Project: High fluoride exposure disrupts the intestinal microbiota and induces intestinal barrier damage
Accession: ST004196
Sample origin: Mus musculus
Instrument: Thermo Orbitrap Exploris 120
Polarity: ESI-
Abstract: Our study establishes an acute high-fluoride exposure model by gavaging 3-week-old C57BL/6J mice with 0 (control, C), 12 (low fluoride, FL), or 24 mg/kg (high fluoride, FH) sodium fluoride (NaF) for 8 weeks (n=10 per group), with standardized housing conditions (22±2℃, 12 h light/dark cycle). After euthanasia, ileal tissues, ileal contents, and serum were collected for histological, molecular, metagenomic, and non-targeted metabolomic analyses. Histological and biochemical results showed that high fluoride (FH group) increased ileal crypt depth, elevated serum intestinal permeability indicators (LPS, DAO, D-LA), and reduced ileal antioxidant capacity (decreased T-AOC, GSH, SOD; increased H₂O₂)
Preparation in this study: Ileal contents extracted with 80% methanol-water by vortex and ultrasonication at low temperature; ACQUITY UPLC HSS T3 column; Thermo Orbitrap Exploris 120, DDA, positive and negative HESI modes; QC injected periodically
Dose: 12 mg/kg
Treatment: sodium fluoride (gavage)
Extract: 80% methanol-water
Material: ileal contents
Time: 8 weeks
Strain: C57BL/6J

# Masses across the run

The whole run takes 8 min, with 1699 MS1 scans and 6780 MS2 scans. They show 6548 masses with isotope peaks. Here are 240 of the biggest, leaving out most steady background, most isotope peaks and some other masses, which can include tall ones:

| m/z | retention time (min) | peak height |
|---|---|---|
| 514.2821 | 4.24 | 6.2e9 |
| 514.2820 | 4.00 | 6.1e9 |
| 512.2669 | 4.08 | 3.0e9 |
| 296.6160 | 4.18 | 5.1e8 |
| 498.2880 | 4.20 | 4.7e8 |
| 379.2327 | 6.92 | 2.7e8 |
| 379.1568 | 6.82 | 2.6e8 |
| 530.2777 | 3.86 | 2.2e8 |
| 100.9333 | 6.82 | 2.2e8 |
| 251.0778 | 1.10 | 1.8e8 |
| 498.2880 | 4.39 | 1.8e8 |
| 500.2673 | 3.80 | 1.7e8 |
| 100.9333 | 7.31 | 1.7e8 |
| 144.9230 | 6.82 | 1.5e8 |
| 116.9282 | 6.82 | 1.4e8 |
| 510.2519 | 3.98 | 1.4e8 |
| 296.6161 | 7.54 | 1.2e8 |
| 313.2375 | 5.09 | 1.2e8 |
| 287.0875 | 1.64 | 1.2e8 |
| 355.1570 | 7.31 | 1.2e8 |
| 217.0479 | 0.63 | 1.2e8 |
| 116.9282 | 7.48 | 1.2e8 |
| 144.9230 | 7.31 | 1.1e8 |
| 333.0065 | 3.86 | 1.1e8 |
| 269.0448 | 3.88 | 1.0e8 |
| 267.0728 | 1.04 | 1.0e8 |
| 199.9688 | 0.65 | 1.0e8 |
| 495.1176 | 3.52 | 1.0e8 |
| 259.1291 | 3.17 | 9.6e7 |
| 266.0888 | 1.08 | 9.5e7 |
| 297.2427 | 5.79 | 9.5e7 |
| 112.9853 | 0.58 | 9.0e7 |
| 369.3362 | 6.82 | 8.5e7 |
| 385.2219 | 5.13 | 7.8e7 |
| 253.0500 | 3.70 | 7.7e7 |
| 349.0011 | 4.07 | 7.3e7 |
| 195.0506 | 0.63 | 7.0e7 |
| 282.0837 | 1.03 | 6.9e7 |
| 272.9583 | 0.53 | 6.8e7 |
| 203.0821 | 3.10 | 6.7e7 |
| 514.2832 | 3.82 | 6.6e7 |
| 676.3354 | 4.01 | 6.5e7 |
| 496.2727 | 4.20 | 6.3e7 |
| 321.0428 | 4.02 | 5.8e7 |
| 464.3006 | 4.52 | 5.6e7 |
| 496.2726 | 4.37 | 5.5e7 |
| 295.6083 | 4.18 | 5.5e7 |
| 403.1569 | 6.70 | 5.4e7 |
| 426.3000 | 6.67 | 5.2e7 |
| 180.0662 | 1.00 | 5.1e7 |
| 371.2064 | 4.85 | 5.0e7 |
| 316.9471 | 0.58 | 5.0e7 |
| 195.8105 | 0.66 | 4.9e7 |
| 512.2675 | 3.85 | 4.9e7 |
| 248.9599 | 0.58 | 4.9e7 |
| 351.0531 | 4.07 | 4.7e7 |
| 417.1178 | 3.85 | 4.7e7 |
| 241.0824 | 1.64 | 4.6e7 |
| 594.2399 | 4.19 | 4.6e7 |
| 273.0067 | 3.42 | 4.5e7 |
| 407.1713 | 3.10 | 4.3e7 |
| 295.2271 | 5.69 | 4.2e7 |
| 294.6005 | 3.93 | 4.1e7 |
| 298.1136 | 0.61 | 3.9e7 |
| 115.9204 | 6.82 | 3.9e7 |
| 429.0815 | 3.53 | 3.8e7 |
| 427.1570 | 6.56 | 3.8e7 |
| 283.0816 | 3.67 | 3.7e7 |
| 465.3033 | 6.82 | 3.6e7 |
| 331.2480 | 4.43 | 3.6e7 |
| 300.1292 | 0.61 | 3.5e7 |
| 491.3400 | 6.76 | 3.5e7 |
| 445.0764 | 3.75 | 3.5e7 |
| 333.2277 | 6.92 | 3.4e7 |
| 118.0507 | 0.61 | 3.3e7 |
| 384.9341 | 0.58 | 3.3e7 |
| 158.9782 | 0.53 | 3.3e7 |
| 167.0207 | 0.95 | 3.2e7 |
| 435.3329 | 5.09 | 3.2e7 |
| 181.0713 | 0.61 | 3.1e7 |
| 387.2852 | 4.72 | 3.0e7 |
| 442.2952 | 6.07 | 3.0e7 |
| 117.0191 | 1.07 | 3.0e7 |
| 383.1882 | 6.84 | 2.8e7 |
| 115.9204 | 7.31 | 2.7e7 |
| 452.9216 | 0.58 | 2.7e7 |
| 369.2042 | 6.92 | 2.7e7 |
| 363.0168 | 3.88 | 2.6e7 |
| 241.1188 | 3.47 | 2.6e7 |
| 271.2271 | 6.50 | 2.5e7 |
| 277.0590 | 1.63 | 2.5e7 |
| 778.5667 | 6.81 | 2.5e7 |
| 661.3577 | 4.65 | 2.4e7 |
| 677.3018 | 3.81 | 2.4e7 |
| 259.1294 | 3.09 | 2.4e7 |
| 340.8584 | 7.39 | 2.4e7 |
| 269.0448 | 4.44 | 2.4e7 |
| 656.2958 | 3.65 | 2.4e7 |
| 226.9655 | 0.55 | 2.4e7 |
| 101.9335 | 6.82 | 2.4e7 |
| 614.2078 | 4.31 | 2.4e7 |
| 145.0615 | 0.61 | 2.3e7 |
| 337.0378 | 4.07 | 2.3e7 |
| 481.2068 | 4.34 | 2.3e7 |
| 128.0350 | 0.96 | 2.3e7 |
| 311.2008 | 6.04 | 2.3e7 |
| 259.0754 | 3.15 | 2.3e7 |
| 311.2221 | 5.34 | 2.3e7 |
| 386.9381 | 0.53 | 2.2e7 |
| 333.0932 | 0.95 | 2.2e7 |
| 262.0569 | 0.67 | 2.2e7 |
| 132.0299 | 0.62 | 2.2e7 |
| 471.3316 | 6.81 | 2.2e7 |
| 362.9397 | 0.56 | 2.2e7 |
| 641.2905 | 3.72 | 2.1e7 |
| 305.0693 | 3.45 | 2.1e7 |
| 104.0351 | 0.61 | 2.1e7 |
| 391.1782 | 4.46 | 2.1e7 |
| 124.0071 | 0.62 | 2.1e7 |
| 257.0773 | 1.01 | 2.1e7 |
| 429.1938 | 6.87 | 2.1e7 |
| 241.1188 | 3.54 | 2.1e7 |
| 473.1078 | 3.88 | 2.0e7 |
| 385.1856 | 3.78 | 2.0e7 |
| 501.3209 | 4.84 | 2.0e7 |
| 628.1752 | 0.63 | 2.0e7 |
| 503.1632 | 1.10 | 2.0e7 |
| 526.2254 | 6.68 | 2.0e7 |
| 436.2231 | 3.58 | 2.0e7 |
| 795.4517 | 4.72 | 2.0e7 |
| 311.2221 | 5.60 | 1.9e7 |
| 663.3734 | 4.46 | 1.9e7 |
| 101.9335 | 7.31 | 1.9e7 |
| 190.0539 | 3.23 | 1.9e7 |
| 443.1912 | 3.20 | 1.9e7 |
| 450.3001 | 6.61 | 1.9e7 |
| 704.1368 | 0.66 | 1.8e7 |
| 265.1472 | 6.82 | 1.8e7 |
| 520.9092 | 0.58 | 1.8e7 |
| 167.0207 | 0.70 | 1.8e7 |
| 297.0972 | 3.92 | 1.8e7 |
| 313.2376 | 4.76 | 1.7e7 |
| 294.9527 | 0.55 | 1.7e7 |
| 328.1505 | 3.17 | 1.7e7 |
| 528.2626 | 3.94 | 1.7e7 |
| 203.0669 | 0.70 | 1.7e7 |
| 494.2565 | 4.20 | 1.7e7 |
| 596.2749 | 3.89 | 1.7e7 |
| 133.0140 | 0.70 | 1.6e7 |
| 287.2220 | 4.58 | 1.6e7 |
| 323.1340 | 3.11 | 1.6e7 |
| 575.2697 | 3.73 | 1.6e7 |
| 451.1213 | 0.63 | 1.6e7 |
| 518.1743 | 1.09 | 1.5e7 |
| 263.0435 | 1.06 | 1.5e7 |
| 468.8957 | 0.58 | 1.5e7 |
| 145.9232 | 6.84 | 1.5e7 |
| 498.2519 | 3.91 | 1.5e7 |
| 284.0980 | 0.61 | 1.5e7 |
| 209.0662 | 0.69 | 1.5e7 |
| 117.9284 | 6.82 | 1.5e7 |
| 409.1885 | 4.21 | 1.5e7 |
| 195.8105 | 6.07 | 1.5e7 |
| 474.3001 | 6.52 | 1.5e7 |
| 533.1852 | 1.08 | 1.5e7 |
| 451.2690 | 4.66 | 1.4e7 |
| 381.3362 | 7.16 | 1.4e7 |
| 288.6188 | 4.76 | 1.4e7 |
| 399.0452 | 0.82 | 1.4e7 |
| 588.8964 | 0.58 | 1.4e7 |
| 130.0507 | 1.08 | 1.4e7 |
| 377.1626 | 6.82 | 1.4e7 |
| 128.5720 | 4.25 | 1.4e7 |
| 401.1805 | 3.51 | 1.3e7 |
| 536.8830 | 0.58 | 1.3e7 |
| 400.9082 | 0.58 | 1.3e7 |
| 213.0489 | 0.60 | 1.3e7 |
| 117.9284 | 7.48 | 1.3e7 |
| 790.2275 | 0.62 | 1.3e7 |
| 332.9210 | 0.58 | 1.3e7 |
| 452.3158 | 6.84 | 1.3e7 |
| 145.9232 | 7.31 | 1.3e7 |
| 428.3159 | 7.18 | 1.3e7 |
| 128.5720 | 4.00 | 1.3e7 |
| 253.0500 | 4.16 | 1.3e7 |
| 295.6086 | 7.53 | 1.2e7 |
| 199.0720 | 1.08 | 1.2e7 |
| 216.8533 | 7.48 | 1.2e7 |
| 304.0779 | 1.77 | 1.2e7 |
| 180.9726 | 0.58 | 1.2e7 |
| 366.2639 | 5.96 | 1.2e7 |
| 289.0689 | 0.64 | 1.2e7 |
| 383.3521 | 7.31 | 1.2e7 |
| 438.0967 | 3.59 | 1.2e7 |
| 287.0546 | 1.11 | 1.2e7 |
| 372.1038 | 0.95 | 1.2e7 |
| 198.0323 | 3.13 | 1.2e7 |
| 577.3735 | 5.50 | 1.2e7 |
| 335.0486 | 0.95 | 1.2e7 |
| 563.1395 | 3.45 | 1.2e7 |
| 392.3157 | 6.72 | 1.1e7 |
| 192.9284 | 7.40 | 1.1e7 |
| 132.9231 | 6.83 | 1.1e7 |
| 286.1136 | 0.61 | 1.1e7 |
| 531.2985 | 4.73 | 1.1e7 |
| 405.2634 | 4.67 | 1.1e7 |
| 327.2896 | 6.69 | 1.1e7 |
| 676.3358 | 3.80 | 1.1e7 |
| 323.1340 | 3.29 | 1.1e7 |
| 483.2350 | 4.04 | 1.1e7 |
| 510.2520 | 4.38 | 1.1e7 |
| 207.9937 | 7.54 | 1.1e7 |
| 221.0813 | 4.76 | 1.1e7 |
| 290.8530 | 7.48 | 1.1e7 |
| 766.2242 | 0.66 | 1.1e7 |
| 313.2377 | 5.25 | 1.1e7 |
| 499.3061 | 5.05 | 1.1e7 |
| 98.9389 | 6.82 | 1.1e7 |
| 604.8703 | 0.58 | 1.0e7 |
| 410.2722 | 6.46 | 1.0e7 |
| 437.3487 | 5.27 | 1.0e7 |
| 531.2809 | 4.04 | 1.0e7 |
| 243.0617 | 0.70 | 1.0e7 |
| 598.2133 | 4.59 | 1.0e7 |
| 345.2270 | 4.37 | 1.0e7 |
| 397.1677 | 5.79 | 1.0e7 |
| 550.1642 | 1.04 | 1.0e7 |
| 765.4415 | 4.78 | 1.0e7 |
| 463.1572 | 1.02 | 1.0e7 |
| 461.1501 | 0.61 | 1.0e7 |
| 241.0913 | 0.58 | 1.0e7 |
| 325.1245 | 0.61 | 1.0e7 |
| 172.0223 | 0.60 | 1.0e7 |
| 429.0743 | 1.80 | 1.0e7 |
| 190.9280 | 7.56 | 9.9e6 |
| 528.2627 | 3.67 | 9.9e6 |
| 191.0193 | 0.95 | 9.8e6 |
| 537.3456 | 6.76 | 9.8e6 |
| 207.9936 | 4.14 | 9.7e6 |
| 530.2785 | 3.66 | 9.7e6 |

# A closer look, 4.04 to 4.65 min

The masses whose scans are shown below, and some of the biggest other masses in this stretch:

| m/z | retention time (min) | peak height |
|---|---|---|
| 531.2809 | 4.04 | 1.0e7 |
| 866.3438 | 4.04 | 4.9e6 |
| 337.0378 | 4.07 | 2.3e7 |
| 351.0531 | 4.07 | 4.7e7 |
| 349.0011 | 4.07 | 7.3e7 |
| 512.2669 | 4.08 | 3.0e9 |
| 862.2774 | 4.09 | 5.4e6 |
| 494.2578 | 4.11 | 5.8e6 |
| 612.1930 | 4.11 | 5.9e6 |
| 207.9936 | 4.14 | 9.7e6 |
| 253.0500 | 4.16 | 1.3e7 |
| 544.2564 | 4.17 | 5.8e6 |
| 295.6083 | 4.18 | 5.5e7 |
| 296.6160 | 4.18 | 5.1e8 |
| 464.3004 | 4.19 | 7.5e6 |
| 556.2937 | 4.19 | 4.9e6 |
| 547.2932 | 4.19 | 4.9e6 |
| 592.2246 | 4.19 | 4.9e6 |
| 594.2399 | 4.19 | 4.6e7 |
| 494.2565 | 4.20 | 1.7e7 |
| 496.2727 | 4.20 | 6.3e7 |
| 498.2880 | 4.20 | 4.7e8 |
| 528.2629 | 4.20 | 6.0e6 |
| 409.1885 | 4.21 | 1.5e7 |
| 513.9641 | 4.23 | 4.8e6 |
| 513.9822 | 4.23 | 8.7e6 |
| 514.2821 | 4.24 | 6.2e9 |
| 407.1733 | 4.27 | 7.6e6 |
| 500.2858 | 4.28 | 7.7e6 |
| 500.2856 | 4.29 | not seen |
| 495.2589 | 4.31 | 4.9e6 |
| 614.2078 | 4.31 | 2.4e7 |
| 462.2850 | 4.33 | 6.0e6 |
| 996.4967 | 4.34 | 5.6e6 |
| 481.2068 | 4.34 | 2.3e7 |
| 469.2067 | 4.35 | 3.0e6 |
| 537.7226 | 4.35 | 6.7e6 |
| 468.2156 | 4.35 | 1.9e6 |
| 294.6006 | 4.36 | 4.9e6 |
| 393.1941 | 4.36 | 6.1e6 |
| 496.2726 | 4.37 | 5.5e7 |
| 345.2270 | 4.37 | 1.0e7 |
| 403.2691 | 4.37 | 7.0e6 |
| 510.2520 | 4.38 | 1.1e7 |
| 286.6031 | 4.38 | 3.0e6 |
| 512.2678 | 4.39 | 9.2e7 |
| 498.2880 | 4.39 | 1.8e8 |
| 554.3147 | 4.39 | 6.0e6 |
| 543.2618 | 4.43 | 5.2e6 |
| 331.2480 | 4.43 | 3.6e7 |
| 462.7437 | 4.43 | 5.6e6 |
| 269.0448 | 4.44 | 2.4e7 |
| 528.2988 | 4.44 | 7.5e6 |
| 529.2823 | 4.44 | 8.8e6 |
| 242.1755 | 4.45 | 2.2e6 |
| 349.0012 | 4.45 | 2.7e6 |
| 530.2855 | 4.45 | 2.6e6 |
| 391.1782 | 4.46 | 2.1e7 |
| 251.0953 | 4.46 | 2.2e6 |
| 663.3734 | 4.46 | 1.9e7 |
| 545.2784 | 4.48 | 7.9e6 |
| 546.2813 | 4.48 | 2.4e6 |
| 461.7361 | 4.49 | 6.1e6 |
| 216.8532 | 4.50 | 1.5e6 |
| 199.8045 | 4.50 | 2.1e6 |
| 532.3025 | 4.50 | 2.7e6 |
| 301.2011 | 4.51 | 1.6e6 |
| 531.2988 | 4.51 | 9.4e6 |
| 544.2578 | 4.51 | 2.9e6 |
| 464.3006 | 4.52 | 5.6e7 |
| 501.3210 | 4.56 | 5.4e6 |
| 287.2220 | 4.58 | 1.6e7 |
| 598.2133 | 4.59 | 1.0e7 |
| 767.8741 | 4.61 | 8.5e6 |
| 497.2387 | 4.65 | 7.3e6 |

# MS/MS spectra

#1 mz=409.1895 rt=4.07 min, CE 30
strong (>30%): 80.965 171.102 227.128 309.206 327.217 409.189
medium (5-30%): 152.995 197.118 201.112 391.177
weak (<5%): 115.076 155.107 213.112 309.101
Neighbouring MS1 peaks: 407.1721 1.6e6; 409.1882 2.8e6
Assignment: Ion C18H33O8S-, likely [M-H]- of C18H34O8S; structure open. (p = 0.98). Class: Fatty Acyls.
Chance of each structure for C18H34O8S [M-H]-:
- CCCCCC(O)C(CC(=O)C(O)CCCCCCCC(=O)O)S(=O)(=O)O (in silico), p=13%
- CCCCCC1OC1CC(O)C(CCCCCCCC(=O)OO)S(=O)(=O)O, p=4%
- other, p=83%
Peak formulas, by exact mass:
- 80.965 HO3S-
- 171.102 C9H15O3-
- 197.118 C11H17O3-
- 227.128 C12H19O4-
- 309.206 C18H29O4-
- 327.217 C18H31O5-
- 409.189 C18H33O8S- (precursor)

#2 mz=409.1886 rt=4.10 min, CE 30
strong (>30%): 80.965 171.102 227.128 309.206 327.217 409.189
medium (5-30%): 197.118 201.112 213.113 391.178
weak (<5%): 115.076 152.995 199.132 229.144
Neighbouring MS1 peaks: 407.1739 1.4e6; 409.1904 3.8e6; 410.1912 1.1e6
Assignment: Ion C18H33O8S-, likely [M-H]- of C18H34O8S; structure open. (p = 0.98). Class: Fatty Acyls.
Chance of each structure for C18H34O8S [M-H]-:
- CCCCCC(O)C(CC(=O)C(O)CCCCCCCC(=O)O)S(=O)(=O)O (in silico), p=13%
- CCCCCC1OC1CC(O)C(CCCCCCCC(=O)OO)S(=O)(=O)O, p=4%
- other, p=83%
Peak formulas, by exact mass:
- 80.965 HO3S-
- 171.102 C9H15O3-
- 197.118 C11H17O3-
- 201.112 C10H17O4-
- 213.113 C11H17O4-
- 227.128 C12H19O4-
- 309.206 C18H29O4-
- 327.217 C18H31O5-
- 391.178 C18H31O7S-
- 409.189 C18H33O8S- (precursor)

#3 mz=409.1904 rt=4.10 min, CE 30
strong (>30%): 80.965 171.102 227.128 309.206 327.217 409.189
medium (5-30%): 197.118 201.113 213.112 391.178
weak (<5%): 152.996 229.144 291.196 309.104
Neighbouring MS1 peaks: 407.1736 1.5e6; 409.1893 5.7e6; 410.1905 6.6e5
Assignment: Ion C18H33O8S-, likely [M-H]- of C18H34O8S; structure open. (p = 0.98). Class: Fatty Acyls.
Chance of each structure for C18H34O8S [M-H]-:
- CCCCCC(O)C(CC(=O)C(O)CCCCCCCC(=O)O)S(=O)(=O)O (in silico), p=13%
- CCCCCC1OC1CC(O)C(CCCCCCCC(=O)OO)S(=O)(=O)O, p=4%
- other, p=83%
Peak formulas, by exact mass:
- 80.965 HO3S-
- 171.102 C9H15O3-
- 197.118 C11H17O3-
- 201.113 C10H17O4-
- 213.112 C11H17O4-
- 227.128 C12H19O4-
- 309.206 C18H29O4-
- 327.217 C18H31O5-
- 391.178 C18H31O7S-
- 409.189 C18H33O8S- (precursor)

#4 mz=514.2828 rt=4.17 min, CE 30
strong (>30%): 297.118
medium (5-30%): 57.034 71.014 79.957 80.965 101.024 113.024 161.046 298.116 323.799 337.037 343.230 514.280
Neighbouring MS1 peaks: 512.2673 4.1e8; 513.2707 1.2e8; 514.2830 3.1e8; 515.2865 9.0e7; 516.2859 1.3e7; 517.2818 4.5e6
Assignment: Best ion formula, uncertain: C26H44NO7S-. A better scan would help confirm this.

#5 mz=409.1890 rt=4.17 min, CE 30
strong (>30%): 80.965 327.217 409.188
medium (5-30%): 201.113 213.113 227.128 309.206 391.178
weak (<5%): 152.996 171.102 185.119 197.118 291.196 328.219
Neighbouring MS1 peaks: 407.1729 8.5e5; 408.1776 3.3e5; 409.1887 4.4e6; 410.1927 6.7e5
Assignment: The ion is C18H33O8S-. (p = 0.98). Class: Fatty Acyls.
Peak formulas, by exact mass:
- 80.965 HO3S-
- 171.102 C9H15O3-
- 201.113 C10H17O4-
- 213.113 C11H17O4-
- 227.128 C12H19O4-
- 309.206 C18H29O4-
- 327.217 C18H31O5-
- 391.178 C18H31O7S-
- 409.188 C18H33O8S- (precursor)

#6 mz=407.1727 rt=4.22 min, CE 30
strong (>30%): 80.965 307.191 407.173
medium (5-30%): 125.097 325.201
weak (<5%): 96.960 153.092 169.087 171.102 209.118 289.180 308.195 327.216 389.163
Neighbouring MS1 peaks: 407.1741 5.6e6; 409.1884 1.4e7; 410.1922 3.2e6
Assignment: The ion is C18H31O8S-. (p = 0.92).
Peak formulas, by exact mass:
- 80.965 HO3S-
- 96.960 HO4S-
- 125.097 C8H13O-
- 307.191 C18H27O4-
- 325.201 C18H29O5-
- 407.173 C18H31O8S- (precursor)

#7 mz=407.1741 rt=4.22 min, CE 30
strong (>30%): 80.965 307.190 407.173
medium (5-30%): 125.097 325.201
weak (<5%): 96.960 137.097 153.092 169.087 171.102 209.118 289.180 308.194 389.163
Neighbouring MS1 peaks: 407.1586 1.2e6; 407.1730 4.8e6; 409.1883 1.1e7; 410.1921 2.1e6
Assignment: The ion is C18H31O8S-. (p = 0.92).
Peak formulas, by exact mass:
- 80.965 HO3S-
- 125.097 C8H13O-
- 307.190 C18H27O4-
- 325.201 C18H29O5-
- 407.173 C18H31O8S- (precursor)

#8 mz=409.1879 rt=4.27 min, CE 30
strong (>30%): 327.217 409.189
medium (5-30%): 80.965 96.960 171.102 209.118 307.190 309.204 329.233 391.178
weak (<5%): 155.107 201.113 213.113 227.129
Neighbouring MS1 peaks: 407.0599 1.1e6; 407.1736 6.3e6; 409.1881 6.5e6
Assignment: Ion C18H33O8S-, likely [M-H]- of C18H34O8S; structure open. (p = 0.99). Class: Fatty Acyls.
Peak formulas, by exact mass:
- 80.965 HO3S-
- 96.960 HO4S-
- 155.107 C9H15O2-
- 171.102 C9H15O3-
- 201.113 C10H17O4-
- 209.118 C12H17O3-
- 213.113 C11H17O4-
- 227.129 C12H19O4-
- 307.190 C18H27O4-
- 327.217 C18H31O5-
- 329.233 C18H33O5-
- 391.178 C18H31O7S-
- 409.189 C18H33O8S- (precursor)

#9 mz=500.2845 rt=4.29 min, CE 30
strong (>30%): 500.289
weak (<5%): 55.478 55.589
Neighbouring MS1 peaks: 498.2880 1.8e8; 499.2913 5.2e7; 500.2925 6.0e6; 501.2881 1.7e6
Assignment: Best ion formula, uncertain: C26H44NO6S-. What was isolated is the M+2 isotope of that ion.

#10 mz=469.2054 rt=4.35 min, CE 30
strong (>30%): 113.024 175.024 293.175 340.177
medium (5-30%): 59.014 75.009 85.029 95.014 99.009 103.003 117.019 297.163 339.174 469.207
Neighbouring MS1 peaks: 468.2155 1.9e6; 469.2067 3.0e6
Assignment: By mass alone: 117.019 C4H5O4-, 113.024 C5H5O3-, 103.003 C3H3O4-, 99.009 C4H3O3-, 95.014 C5H3O2-, 85.029 C4H5O2-, 75.009 C2H3O3-, 59.014 C2H3O2-.

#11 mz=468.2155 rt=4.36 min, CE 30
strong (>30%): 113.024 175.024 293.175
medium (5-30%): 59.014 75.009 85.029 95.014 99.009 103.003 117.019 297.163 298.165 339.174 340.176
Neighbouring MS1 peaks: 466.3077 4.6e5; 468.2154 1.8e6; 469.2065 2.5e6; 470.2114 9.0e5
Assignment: Losses from the precursor: C5H7NO3 to 339.174. By mass alone: 117.019 C4H5O4-, 113.024 C5H5O3-, 103.003 C3H3O4-, 99.009 C4H3O3-, 95.014 C5H3O2-, 85.029 C4H5O2-, 75.009 C2H3O3-, 59.014 C2H3O2-.

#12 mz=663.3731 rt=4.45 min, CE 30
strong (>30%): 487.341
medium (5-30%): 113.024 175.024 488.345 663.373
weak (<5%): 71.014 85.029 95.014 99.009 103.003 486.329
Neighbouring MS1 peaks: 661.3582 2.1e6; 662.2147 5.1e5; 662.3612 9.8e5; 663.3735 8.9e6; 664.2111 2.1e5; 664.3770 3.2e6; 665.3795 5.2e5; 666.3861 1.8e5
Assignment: Ion C36H55O11-, likely [M-H]- of C36H56O11; structure open. (p = 0.94). Class: Prenol lipids.
Peak formulas, by exact mass:
- 85.029 C4H5O2-
- 113.024 C5H5O3-
- 175.024 C6H7O6-
- 487.341 C30H47O5-
- 663.373 C36H55O11- (precursor)

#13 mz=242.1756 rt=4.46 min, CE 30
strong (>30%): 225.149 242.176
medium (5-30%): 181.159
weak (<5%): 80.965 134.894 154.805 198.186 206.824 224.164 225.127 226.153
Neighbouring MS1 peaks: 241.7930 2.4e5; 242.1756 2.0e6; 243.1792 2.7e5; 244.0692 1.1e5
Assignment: Ion C13H24NO3-, likely [M-H]- of C13H25NO3; structure open. (p = 0.98). Class: Fatty Acyls.
Chance of each structure for C13H25NO3 [M-H]-:
- 13-amino-13-oxotridecanoic acid, NC(=O)CCCCCCCCCCCC(=O)O (in silico), p=17%
- other, p=83%
Peak formulas, by exact mass:
- 181.159 C12H21O-
- 198.186 C12H24NO-
- 224.164 C13H22NO2-
- 225.149 C13H21O3-
- 242.176 C13H24NO3- (precursor)

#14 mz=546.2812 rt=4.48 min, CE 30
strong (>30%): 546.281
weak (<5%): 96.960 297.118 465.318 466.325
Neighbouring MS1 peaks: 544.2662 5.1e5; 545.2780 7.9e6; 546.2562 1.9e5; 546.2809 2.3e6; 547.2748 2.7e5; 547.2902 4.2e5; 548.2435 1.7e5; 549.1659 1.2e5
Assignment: Best ion formula, uncertain: C24H46NNaO9P-. This ion alone may not settle the call.

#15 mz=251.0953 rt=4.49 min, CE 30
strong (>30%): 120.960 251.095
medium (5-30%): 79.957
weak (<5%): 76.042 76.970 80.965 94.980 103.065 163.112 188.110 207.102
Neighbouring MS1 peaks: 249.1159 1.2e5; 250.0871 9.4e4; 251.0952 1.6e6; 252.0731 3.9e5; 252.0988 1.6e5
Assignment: Ion C10H19O5S-, likely [M-H]- of C10H20O5S; structure open. (p = 0.98). Class: Organic sulfonic acids and derivatives.
Chance of each structure for C10H20O5S [M-H]-:
- 2-octoxy-2-oxoethanesulfonic acid, CCCCCCCCOC(=O)CS(=O)(=O)O, p=47%
- 2-(6-methylheptoxy)-2-oxoethanesulfonic acid, CC(C)CCCCCOC(=O)CS(=O)(=O)O, p=6%
- CCCCC(CC)COC(=O)CS(=O)(=O)O (in silico), p=5%
- other, p=42%
Peak formulas, by exact mass:
- 120.960 C2HO4S-
- 251.095 C10H19O5S- (precursor)

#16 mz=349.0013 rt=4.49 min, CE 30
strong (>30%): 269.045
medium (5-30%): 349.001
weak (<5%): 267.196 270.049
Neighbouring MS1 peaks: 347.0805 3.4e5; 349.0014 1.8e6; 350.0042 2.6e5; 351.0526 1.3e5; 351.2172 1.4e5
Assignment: Ion C15H9O8S-, likely [M-H]- of C15H10O8S; structure open. A better scan would help confirm this. (p = 0.87).
Peak formulas, by exact mass:
- 269.045 C15H9O5-
- 349.001 C15H9O8S- (precursor)

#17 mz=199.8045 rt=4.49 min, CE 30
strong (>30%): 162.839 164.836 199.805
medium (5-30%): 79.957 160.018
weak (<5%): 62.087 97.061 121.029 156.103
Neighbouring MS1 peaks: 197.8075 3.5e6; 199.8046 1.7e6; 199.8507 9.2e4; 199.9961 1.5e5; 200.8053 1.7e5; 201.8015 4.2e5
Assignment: Likely inorganic or metal-containing ion. (p = 0.80)

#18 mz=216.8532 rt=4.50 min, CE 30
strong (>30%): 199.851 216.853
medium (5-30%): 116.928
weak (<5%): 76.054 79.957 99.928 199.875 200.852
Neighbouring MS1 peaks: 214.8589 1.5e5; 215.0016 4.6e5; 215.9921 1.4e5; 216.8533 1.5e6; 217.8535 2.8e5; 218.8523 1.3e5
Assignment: Likely inorganic or metal-containing ion. (p = 0.80)

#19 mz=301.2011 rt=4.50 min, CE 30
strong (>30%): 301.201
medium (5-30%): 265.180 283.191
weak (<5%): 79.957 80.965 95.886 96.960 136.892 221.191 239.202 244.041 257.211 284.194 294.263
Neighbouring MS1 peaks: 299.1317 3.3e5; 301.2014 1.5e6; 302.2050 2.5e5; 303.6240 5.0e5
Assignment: Ion C16H29O5-, likely [M-H]- of C16H30O5; structure open. (p = 0.99). Class: Fatty Acyls.
Chance of each structure for C16H30O5 [M-H]-:
- 5-hydroxyhexadecanedioic acid, O=C(O)CCCCCCCCCCC(O)CCCC(=O)O, p=10%
- 4-hydroxyhexadecanedioic acid, O=C(O)CCCCCCCCCCCC(O)CCC(=O)O, p=4%
- xi-8-Hydroxyhexadecanedioic acid, O=C(O)CCCCCCCC(O)CCCCCCC(=O)O, p=4%
- O=C(O)CCCCCCCCCC(O)CCCCC(=O)O (in silico), p=4%
- xi-7-Hydroxyhexadecanedioic acid, O=C(O)CCCCCCCCC(O)CCCCCC(=O)O, p=3%
- other, p=75%
Peak formulas, by exact mass:
- 221.191 C15H25O-
- 239.202 C15H27O2-
- 265.180 C16H25O3-
- 283.191 C16H27O4-
- 301.201 C16H29O5- (precursor)

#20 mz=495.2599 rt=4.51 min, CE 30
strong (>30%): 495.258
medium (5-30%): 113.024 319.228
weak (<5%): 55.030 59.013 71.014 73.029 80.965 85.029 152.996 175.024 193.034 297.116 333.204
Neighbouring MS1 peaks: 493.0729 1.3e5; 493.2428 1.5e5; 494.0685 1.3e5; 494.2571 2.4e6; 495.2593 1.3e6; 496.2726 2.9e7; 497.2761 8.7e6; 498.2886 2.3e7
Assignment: Best ion formula, uncertain: C26H39O9-. This ion alone may not settle the call. (p = 0.88).
Peak formulas, by exact mass:
- 59.013 C2H3O2-
- 71.014 C3H3O2-
- 73.029 C3H5O2-
- 85.029 C4H5O2-
- 113.024 C5H5O3-
- 175.024 C6H7O6-
- 193.034 C6H9O7-
- 319.228 C20H31O3-
- 495.258 C26H39O9- (precursor)

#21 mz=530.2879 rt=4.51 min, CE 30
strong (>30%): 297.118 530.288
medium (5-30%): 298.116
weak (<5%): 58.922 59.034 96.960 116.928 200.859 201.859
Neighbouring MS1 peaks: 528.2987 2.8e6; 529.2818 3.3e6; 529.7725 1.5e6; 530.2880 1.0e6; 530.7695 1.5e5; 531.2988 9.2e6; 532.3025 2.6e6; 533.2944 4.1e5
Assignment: Best ion formula, uncertain: C27H45ClNO7-. This ion alone may not settle the call. The spectrum may be mixed.

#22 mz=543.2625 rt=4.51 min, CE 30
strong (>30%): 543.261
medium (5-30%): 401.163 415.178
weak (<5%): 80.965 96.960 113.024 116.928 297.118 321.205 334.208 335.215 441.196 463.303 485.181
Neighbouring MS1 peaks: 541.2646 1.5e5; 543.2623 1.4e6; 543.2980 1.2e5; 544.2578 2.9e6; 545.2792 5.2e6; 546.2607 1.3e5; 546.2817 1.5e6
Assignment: Ion C27H43O9S-, likely [M-H]- of C27H44O9S; structure open. A better scan would help confirm this. (p = 0.72).
Peak formulas, by exact mass:
- 80.965 HO3S-
- 96.960 HO4S-
- 113.024 C5H5O3-
- 297.118 C11H21O9-
- 401.163 C19H29O7S-
- 415.178 C20H31O7S-
- 543.261 C27H43O9S- (precursor)

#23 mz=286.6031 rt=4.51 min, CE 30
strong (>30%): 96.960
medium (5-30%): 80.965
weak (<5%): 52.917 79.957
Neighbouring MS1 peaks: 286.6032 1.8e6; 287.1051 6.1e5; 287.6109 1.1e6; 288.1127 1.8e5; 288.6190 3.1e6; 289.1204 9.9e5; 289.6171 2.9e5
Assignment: Likely inorganic or metal-containing ion. (p = 0.80)

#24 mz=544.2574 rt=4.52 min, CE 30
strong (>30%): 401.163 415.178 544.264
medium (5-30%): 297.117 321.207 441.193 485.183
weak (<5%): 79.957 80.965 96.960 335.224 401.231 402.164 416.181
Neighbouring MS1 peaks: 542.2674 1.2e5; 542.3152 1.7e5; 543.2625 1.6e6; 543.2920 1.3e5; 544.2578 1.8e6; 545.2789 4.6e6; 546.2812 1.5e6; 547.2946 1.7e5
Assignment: Losses from the precursor: C3H9N to 485.183. Candidate ion formulas, none certain: C26H42NO9S-, score 0.86. Under C26H42NO9S-: assigned ions: 485.183 C23H33O9S-, 441.193 C22H33O7S-, 415.178 C20H31O7S-, 401.163 C19H29O7S-, 321.207 C19H29O4-, 297.117 C15H21O4S-, 96.960 HO4S-, 80.965 HO3S-.

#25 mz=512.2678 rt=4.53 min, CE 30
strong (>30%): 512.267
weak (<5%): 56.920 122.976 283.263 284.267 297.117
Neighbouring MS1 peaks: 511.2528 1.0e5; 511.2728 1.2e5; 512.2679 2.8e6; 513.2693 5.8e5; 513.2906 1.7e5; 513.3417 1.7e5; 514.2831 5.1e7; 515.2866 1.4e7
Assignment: Best ion formula, uncertain: C26H42NO7S-. Possibly formed in the source.

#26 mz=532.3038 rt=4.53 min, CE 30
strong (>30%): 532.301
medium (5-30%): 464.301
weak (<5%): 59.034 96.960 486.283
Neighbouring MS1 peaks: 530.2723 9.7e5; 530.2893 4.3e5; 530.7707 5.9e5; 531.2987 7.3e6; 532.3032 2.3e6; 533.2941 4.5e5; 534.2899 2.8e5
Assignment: Best ion formula, uncertain: C27H47ClNO7-. This ion alone may not settle the call. (p = 0.61).
Peak formulas, by exact mass:
- 464.301 C26H42NO6-
- 532.301 C27H47ClNO7- (precursor)

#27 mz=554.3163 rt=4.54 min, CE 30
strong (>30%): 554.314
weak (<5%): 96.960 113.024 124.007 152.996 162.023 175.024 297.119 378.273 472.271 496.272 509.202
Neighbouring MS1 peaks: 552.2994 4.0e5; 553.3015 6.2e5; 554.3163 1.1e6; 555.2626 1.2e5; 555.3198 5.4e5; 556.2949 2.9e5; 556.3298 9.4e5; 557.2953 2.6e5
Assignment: Ion C29H48NO7S-, likely [M-H]- of C29H49NO7S; structure open. A better scan would help confirm this. (p = 0.76).
Peak formulas, by exact mass:
- 96.960 HO4S-
- 113.024 C5H5O3-
- 124.007 C2H6NO3S-
- 162.023 C5H8NO3S-
- 175.024 C6H7O6-
- 297.119 C18H19NOS-•
- 472.271 C27H38NO6-
- 496.272 C26H42NO6S-
- 554.314 C29H48NO7S- (precursor)

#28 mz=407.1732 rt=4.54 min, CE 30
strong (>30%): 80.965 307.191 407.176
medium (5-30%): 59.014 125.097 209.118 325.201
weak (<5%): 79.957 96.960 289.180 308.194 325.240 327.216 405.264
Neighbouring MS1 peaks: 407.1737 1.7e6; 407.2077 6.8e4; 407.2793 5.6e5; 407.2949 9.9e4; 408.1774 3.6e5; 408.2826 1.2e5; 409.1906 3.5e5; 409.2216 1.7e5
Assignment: Ion C18H31O8S-, likely [M-H]- of C18H32O8S; structure open. (p = 0.86).
Peak formulas, by exact mass:
- 59.014 C2H3O2-
- 80.965 HO3S-
- 125.097 C8H13O-
- 209.118 C12H17O3-
- 307.191 C18H27O4-
- 325.201 C18H29O5-
- 407.176 C18H31O8S- (precursor)

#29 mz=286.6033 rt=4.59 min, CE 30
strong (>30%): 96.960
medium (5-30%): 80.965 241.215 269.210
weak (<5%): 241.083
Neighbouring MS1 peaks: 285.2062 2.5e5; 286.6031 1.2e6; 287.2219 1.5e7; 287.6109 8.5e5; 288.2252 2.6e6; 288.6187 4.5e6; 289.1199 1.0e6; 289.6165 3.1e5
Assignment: Likely inorganic or metal-containing ion. (p = 0.80) The spectrum may be mixed.

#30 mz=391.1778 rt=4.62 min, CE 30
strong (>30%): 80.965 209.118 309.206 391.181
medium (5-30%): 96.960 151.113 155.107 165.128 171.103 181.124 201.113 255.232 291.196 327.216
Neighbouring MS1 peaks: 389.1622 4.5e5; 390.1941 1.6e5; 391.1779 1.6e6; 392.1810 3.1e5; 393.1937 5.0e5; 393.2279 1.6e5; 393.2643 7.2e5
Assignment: By mass alone: 171.103 C9H15O3-, 165.128 C11H17O-, 155.107 C9H15O2-, 151.113 C10H15O-.

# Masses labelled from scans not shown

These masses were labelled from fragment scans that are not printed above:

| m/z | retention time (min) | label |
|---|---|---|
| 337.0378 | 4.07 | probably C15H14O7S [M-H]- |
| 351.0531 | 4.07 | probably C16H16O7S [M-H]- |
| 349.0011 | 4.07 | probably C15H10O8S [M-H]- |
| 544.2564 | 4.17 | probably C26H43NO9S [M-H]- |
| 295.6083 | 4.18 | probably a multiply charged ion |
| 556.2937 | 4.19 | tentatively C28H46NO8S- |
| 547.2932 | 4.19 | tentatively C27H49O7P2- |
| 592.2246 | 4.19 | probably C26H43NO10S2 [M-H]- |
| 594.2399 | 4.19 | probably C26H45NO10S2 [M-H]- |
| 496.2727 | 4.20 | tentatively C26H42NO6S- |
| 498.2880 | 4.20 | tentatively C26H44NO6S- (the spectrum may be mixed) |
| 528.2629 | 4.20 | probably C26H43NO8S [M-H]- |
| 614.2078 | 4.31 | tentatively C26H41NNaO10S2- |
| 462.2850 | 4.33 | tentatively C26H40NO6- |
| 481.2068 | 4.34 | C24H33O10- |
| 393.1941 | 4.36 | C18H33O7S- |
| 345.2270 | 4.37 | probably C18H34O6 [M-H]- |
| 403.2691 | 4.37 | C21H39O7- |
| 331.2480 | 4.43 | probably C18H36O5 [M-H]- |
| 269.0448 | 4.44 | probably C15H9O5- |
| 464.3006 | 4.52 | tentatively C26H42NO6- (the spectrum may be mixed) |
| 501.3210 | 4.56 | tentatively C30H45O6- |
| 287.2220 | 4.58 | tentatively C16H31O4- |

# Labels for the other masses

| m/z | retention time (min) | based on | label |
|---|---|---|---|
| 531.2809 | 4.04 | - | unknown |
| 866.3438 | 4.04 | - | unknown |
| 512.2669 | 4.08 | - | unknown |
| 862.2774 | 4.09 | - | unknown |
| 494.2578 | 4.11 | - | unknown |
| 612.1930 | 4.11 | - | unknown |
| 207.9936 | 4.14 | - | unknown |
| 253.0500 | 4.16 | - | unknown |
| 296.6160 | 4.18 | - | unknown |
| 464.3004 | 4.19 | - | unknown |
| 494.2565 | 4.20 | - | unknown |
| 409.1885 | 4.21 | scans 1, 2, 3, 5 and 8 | probably C18H34O8S [M-H]- |
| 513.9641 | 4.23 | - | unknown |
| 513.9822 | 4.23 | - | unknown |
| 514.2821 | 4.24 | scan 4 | tentatively C26H44NO7S- |
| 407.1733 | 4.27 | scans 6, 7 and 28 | probably C18H32O8S [M-H]- |
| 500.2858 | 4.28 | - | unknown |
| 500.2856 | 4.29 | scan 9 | perhaps an isotope peak of C26H44NO6S- (not in the survey scan, so doubtful) |
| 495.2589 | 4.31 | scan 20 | tentatively C26H39O9- |
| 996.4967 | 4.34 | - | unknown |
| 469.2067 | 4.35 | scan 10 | unknown |
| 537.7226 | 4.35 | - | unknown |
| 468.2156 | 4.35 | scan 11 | unknown |
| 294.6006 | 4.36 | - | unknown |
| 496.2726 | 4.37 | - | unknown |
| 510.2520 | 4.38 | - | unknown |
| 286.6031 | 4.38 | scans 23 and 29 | probably an inorganic or metal-containing ion |
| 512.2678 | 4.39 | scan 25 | tentatively C26H42NO7S- |
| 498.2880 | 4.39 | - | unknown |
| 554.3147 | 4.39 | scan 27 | probably C29H49NO7S [M-H]- |
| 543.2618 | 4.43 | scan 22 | probably C27H44O9S [M-H]- |
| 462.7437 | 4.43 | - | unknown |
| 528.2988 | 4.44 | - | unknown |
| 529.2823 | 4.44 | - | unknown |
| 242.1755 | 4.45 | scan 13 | probably C13H25NO3 [M-H]- |
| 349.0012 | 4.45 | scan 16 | probably C15H10O8S [M-H]- |
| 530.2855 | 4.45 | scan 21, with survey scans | probably an isotope peak of 529.2823, and not the ion that its scan alone suggests |
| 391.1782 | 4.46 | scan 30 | unknown |
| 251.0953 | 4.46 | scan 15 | probably C10H20O5S [M-H]- |
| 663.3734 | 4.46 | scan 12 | probably C36H56O11 [M-H]- |
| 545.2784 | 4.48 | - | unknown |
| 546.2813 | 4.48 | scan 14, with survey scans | probably an isotope peak of 545.2784, and not the ion that its scan alone suggests |
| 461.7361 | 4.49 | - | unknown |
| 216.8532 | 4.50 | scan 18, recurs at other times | probably an inorganic or metal-containing ion (perhaps background, or a peak's tail) |
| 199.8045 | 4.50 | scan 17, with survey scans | probably an isotope peak of 197.8074 |
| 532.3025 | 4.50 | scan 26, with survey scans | probably an isotope peak of 531.2988, and not the ion that its scan alone suggests |
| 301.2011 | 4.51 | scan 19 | probably C16H30O5 [M-H]- |
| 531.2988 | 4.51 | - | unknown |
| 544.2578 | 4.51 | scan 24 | unknown |
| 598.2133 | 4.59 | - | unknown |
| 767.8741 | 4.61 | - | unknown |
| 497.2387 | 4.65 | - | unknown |